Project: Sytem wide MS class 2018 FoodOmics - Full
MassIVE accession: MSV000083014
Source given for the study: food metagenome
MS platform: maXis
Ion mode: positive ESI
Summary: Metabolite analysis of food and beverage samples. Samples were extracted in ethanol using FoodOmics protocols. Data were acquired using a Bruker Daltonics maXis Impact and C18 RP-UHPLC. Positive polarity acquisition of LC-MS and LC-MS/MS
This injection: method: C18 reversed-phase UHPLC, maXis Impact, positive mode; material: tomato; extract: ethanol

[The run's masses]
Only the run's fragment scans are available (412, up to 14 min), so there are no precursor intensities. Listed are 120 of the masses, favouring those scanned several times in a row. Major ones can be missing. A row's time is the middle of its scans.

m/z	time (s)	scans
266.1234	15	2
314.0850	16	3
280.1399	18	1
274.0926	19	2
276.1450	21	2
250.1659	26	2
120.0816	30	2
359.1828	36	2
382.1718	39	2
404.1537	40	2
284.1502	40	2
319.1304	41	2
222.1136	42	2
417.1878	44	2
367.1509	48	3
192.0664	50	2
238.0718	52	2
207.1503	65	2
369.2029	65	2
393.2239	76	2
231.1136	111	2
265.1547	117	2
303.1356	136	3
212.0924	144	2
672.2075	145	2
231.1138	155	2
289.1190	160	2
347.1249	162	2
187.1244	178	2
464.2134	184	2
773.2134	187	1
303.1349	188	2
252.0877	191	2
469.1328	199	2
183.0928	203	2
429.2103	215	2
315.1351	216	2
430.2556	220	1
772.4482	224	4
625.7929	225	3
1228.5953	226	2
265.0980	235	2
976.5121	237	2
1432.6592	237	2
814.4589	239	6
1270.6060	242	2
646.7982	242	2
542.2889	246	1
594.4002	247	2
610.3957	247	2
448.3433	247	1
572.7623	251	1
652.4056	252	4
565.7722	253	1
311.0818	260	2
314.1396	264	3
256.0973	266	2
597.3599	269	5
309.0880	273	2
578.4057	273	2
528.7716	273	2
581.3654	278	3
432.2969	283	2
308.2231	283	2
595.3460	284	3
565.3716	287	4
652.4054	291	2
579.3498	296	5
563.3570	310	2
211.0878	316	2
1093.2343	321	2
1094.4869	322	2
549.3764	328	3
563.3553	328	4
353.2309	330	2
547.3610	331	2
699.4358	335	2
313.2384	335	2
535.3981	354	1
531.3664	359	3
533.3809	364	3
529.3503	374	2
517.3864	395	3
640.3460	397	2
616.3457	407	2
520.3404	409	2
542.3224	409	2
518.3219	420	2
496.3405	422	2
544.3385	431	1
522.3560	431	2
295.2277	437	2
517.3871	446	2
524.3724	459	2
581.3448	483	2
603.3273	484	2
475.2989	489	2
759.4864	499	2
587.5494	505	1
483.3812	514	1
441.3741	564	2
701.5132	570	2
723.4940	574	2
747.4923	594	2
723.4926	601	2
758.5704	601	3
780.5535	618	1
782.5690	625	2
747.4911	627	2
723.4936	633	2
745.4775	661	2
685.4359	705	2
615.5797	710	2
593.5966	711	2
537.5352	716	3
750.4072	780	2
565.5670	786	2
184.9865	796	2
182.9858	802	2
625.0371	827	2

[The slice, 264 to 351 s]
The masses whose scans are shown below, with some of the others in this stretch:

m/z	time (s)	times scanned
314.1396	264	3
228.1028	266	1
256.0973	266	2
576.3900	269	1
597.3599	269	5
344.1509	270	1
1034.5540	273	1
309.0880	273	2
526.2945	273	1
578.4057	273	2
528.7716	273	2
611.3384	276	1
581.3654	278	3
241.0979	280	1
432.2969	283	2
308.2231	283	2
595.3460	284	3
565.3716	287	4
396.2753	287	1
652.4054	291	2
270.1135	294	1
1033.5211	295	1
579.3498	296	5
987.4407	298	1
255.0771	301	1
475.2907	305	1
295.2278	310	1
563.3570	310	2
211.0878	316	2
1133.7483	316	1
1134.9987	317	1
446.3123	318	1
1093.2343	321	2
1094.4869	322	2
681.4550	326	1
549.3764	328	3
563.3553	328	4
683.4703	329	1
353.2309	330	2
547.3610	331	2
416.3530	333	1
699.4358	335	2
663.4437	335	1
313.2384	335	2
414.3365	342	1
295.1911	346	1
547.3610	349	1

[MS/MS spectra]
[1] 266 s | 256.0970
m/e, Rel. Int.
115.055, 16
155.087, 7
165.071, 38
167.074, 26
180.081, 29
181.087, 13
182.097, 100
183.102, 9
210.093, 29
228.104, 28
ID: Likely formula C15H13NO3 ([M+H]+, ion C15H14NO3+).
Assigned peaks: 115.055 = C9H7+; 155.087 = C12H11+; 165.071 = C13H9+ loss of C2H5NO3; 167.074 = C12H9N+•; 180.081 = C13H10N+ loss of C2H4O3; 182.097 = C13H12N+ loss of C2H2O3; 210.093 = C14H12NO+ loss of CH2O2; 228.104 = C14H14NO2+ loss of CO
Chance of each structure for C15H13NO3 [M+H]+: O=Cc1ccc2n1C(Cc1ccccc1)C(=O)OC2: 56%; O=C(O)Cc1cc2c([nH]1)C(=O)c1ccccc1CC2: 4%; something else: 40%

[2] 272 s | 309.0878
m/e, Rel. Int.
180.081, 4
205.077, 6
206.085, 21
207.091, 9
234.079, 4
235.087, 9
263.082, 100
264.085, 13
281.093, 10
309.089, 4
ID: Likely Flazin, O=C(O)c1cc2c([nH]c3ccccc32)c(-c2ccc(CO)o2)n1 (C17H12N2O4, [M+H]+). Likely class: Harmala alkaloids.
Assigned peaks: 180.081 = C13H10N+; 205.077 = C14H9N2+; 206.085 = C14H10N2+•; 207.091 = C14H11N2+; 235.087 = C15H11N2O+ loss of C2H2O3; 263.082 = C16H11N2O2+ loss of CH2O2; 281.093 = C16H13N2O3+ loss of CO; 309.089 = C17H13N2O4+ precursor
Chance of each structure for C17H12N2O4 [M+H]+: Flazin, O=C(O)c1cc2c([nH]c3ccccc32)c(-c2ccc(CO)o2)n1: 81%; something else: 19%

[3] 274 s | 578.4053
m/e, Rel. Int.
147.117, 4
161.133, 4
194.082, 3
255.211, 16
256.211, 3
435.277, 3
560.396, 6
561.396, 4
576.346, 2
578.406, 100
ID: Tentatively CC1CCC2(NC1)OC1CC3C4CCC5CC(OC6OC(CO)C(O)C(O)C6O)CCC5(C)C4CCC3(C)C1C2C or a related isomer (C33H55NO7, [M+H]+).
Assigned peaks: 147.117 = C11H15+; 161.133 = C12H17+; 194.082 = C10H12NO3+; 255.211 = C19H27+; 435.277 = C25H39O6+; 560.396 = C33H54NO6+ loss of H2O; 578.406 = C33H56NO7+ precursor

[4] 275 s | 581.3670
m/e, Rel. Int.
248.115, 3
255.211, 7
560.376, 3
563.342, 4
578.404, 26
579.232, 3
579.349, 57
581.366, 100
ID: Ion formula probably C40H45N4+. A better scan would help confirm this.

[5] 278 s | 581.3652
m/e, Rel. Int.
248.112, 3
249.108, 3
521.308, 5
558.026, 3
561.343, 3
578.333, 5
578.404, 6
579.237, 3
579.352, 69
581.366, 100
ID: Ion formula probably C40H45N4+. A better scan would help confirm this.

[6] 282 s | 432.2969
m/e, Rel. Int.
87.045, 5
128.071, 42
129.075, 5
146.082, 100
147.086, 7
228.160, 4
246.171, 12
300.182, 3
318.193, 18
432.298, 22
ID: Ion formula probably C22H42NO7+.
Assigned peaks: 87.045 = C4H7O2+; 128.071 = C6H10NO2+; 146.082 = C6H12NO3+; 246.171 = C12H24NO4+; 318.193 = C15H28NO6+; 432.298 = C22H42NO7+ precursor

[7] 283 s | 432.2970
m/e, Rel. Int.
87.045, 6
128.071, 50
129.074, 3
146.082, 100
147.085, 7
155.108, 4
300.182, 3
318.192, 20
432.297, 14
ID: Ion formula probably C22H42NO7+.
Assigned peaks: 87.045 = C4H7O2+; 128.071 = C6H10NO2+; 146.082 = C6H12NO3+; 155.108 = C9H15O2+; 318.192 = C15H28NO6+; 432.297 = C22H42NO7+ precursor

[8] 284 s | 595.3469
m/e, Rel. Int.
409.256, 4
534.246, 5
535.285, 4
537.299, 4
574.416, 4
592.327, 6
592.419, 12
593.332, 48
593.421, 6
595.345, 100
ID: Tentative formulas, best first: C39H47O5+ 0.39. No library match.

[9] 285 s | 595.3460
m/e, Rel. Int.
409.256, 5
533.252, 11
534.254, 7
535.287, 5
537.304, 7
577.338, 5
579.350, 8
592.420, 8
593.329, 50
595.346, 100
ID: Precursor loses H2O to 577.338. Tentative formulas, best first: C39H47O5+ 0.26; C30H52NaO10+ 0.10. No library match.

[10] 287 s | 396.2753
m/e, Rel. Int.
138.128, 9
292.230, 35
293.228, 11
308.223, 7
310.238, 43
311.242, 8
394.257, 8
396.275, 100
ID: Ion formula probably C22H38NO5+.
Assigned peaks: 138.128 = C9H16N+; 292.230 = C18H30NO2+; 308.223 = C18H30NO3+ loss of C4H8O2; 310.238 = C18H32NO3+ loss of C4H6O2; 396.275 = C22H38NO5+ precursor

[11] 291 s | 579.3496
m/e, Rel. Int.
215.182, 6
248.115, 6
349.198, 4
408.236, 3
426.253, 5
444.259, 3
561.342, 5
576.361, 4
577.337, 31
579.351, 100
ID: Precursor loses H2O to 561.342. No confident formula. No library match.

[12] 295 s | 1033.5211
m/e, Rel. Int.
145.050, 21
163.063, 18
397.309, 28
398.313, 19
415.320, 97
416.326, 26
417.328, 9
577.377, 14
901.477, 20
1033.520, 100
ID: Likely formula C50H80O22 ([M+H]+, ion C50H81O22+).
Assigned peaks: 145.050 = C6H9O4+; 397.309 = C27H41O2+; 415.320 = C27H43O3+; 577.377 = C33H53O8+; 901.477 = C45H73O18+; 1033.520 = C50H81O22+ precursor
Chance of each structure for C50H80O22 [M+H]+: CC1CCC2(OC1)OC1CC3C4CC=C5CC(OC6OC(CO)C(OC7OC(CO)C(O)C(OC8OCC(O)C(O)C8O)C7OC7OC(CO)C(O)C(O)C7O)C(O)C6O)CCC5(C)C4CCC3(C)C1C2C: 13%; CC1CCC2(OC1)OC1CC3C4CC=C5CC(OC6OC(CO)C(OC7OC(CO)C(O)C(OC8COC(O)C(O)C8O)C7OC7OC(CO)C(O)C(O)C7O)C(O)C6O)CCC5(C)C4CCC3(C)C1C2C: 11%; CC1CCC2(OC1)OC1CC3C4CC=C5CC(OC6OC(CO)C(OC7OC(CO)C(O)C(OC8OC(CO)C(O)C8O)C7OC7OC(CO)C(O)C(O)C7O)C(O)C6O)CCC5(C)C4CCC3(C)C1C2C: 8%; CC1CCC2(OC1)OC1CC3C4CC=C5CC(OC6OC(CO)C(OC7OC(CO)C(O)C(OC8OCC(O)C(O)C8O)C7O)C(O)C6OC6OC(CO)C(O)C(O)C6O)CCC5(C)C4CCC3(C)C1C2C: 4%; something else: 64%

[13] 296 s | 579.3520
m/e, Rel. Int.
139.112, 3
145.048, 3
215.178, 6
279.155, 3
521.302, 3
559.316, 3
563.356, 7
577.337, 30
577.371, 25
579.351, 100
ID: Ion formula probably C30H52NaO9+. A better scan would help confirm this.

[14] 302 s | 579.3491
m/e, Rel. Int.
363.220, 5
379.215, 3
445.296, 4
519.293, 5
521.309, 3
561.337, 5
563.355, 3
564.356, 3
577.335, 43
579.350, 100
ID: Ion formula probably C30H52NaO9+. A better scan would help confirm this.

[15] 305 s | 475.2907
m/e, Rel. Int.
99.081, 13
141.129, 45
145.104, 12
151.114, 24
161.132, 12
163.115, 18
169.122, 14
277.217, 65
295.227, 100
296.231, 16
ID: Precursor loses C6H12O6 to 295.227. Fragments with one fitting formula: 151.114 C10H15O+, 141.129 C9H17O+. No confident formula. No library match.

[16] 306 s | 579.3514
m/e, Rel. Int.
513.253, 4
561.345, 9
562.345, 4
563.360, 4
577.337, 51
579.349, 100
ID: Ion formula probably C30H52NaO9+.

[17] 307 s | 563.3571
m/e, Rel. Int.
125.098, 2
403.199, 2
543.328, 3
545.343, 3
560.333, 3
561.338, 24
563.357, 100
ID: Ion formula probably C30H52NaO8+. A better scan would help confirm this.

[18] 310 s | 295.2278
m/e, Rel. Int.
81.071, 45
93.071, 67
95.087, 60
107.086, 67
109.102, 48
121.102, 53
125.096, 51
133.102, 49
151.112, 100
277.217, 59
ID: Likely formula C18H30O3 ([M+H]+, ion C18H31O3+).
Assigned peaks: 81.071 = C6H9+; 93.071 = C7H9+; 95.087 = C7H11+; 107.086 = C8H11+; 109.102 = C8H13+; 121.102 = C9H13+; 125.096 = C8H13O+; 133.102 = C10H13+; 151.112 = C10H15O+; 277.217 = C18H29O2+ loss of H2O

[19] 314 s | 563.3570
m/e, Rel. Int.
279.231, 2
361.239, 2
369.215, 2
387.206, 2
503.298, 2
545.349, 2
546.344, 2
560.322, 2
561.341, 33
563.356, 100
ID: Ion formula probably C30H52NaO8+. A better scan would help confirm this.

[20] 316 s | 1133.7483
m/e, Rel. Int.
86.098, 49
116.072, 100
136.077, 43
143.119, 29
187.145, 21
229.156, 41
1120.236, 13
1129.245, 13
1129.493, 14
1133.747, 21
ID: Fragments with one fitting formula: 116.072 C5H10NO2+, 86.098 C5H12N+. Possible markers: 86.098 (leucine or isoleucine immonium). No confident formula. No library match.

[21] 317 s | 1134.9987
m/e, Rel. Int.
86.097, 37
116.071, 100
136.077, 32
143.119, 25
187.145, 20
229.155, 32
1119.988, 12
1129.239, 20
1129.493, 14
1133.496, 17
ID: Fragments with one fitting formula: 116.071 C5H10NO2+, 86.097 C5H12N+. Possible markers: 86.097 (leucine or isoleucine immonium). No confident formula. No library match.

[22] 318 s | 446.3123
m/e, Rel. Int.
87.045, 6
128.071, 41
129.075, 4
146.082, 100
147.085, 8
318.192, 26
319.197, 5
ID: Tentative formulas, best first: C23H44NO7+ 0.51. If C23H44NO7+: assigned ions: 318.192 C15H28NO6+, 146.082 C6H12NO3+, 128.071 C6H10NO2+, 87.045 C4H7O2+. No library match.

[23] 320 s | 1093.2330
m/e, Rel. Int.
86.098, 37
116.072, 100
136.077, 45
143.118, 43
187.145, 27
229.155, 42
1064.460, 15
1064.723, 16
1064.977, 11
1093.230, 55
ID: Fragments with one fitting formula: 136.077 C8H10NO+, 116.072 C5H10NO2+. Possible markers: 136.077 (tyrosine immonium). No confident formula. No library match.

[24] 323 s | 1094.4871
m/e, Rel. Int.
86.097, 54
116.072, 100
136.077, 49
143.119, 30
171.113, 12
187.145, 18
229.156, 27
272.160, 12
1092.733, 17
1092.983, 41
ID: Fragments with one fitting formula: 116.072 C5H10NO2+, 86.097 C5H12N+. Possible markers: 86.097 (leucine or isoleucine immonium). No confident formula. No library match.

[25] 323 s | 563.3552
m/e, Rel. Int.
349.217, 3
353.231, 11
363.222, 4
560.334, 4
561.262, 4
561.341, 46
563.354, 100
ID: Ion formula probably C30H52NaO8+. A better scan would help confirm this.

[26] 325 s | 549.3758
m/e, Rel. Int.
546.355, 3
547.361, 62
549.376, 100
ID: Tentative formulas, best first: C27H53N2O9+ 0.49. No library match.

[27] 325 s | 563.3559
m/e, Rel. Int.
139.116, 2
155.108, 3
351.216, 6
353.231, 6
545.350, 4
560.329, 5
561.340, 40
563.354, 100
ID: Ion formula probably C30H52NaO8+. A better scan would help confirm this.

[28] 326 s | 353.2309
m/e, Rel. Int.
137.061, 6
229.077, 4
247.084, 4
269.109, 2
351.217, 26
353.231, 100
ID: Ion formula probably C18H34NaO5+. A better scan would help confirm this.

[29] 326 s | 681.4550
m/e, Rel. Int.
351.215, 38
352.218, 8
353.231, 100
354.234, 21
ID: Tentative formulas, best first: C38H65O10+ 0.08. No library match.

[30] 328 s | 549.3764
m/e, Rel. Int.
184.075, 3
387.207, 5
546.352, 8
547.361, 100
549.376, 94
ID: Tentative formulas, best first: C27H53N2O9+ 0.51. The first would be C27H52N2O9 as [M+H]+. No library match.

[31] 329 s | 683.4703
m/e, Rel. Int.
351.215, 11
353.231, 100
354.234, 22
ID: Ion formula probably C36H68NaO10+.
Assigned peaks: 351.215 = C18H32NaO5+; 353.231 = C18H34NaO5+

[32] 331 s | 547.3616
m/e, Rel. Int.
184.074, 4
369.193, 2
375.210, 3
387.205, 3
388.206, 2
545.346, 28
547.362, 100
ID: Ion formula probably C30H52NaO7+. This ion alone may not settle the call.

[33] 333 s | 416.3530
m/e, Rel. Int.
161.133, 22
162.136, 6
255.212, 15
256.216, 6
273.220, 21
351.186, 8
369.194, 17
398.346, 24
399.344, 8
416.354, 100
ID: Ion formula probably C27H46NO2+. This spectrum alone may not be enough to confirm it.

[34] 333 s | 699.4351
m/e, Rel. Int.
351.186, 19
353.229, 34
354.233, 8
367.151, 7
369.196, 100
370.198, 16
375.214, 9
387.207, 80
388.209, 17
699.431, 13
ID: Tentative formulas, best first: C38H59N4O8+ 0.08. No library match.

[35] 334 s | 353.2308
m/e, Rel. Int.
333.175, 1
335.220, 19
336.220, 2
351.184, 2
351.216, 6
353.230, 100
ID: Ion formula probably C18H34NaO5+.
Assigned peaks: 335.220 = C18H32NaO4+ loss of H2O; 353.230 = C18H34NaO5+ precursor

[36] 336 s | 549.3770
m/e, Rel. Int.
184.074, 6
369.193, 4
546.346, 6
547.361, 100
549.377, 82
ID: Tentative formulas, best first: C30H54NaO7+ 0.09. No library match.

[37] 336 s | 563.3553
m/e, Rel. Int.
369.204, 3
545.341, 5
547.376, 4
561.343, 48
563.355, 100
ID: Ion formula probably C30H52NaO8+.

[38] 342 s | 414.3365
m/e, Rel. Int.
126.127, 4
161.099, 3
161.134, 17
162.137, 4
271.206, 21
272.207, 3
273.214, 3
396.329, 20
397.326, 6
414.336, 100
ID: Tentatively Solasodine, CC1CCC2(NC1)OC1CC3C4CC=C5CC(O)CCC5(C)C4CCC3(C)C1C2C (C27H43NO2, [M+H]+). Likely class: Steroids and steroid derivatives.
Assigned peaks: 161.134 = C12H17+; 271.206 = C19H27O+; 396.329 = C27H42NO+ loss of H2O; 414.336 = C27H44NO2+ precursor
Chance of each structure for C27H43NO2 [M+H]+: Solasodine, CC1CCC2(NC1)OC1CC3C4CC=C5CC(O)CCC5(C)C4CCC3(C)C1C2C: 59%; CC1CCC2(NC1)OC1CC3C4CCC5CCC=C(O)C5(C)C4CCC3(C)C1C2C: 6%; something else: 35%

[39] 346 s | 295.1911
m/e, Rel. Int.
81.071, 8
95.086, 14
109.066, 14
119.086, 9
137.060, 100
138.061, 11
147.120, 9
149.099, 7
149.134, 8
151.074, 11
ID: Likely formula C17H26O4 ([M+H]+, ion C17H27O4+).
Assigned peaks: 81.071 = C6H9+; 95.086 = C7H11+; 109.066 = C7H9O+; 119.086 = C9H11+; 137.060 = C8H9O2+; 149.134 = C11H17+

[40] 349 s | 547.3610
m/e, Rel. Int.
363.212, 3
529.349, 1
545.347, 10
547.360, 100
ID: Ion formula probably C30H52NaO7+.

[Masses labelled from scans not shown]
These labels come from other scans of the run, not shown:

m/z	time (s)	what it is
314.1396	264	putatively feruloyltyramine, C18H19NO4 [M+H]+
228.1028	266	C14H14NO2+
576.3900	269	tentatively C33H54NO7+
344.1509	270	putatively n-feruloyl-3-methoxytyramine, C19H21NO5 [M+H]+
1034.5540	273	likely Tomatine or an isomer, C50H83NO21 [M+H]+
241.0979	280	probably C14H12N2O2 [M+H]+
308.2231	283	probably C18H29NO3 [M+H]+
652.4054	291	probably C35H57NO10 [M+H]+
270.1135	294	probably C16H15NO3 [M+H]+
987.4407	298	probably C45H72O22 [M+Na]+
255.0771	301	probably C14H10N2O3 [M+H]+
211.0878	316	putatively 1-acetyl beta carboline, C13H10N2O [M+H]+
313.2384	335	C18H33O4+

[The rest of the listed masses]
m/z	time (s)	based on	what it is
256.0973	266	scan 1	probably C15H13NO3 [M+H]+
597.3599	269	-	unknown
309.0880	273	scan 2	likely Flazin, C17H12N2O4 [M+H]+
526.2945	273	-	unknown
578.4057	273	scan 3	tentatively CC1CCC2(NC1)OC1CC3C4CCC5CC(OC6OC(CO)C(O)C(O)C6O)CCC5(C)C4CCC3(C)C1C2C or an isomer, C33H55NO7 [M+H]+
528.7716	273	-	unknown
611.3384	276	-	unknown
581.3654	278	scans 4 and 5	tentatively C40H45N4+
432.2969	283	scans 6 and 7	tentatively C22H42NO7+
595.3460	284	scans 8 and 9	unknown
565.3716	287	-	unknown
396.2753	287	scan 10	tentatively C22H38NO5+
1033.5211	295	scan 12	probably C50H80O22 [M+H]+
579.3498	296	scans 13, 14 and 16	tentatively C30H52NaO9+
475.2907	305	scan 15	unknown
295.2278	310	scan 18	probably C18H30O3 [M+H]+
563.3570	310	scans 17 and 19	tentatively C30H52NaO8+
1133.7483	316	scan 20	unknown
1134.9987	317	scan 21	unknown
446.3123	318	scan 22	unknown
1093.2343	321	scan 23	unknown
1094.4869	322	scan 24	unknown
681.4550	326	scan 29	unknown
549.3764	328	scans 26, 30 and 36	unknown
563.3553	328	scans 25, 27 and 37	tentatively C30H52NaO8+
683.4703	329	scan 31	tentatively C36H68NaO10+
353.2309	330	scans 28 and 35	tentatively C18H34NaO5+
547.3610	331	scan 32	tentatively C30H52NaO7+
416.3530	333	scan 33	tentatively C27H46NO2+
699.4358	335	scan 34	unknown
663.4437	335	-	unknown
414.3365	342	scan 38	tentatively Solasodine, C27H43NO2 [M+H]+
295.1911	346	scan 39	probably C17H26O4 [M+H]+
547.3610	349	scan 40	tentatively C30H52NaO7+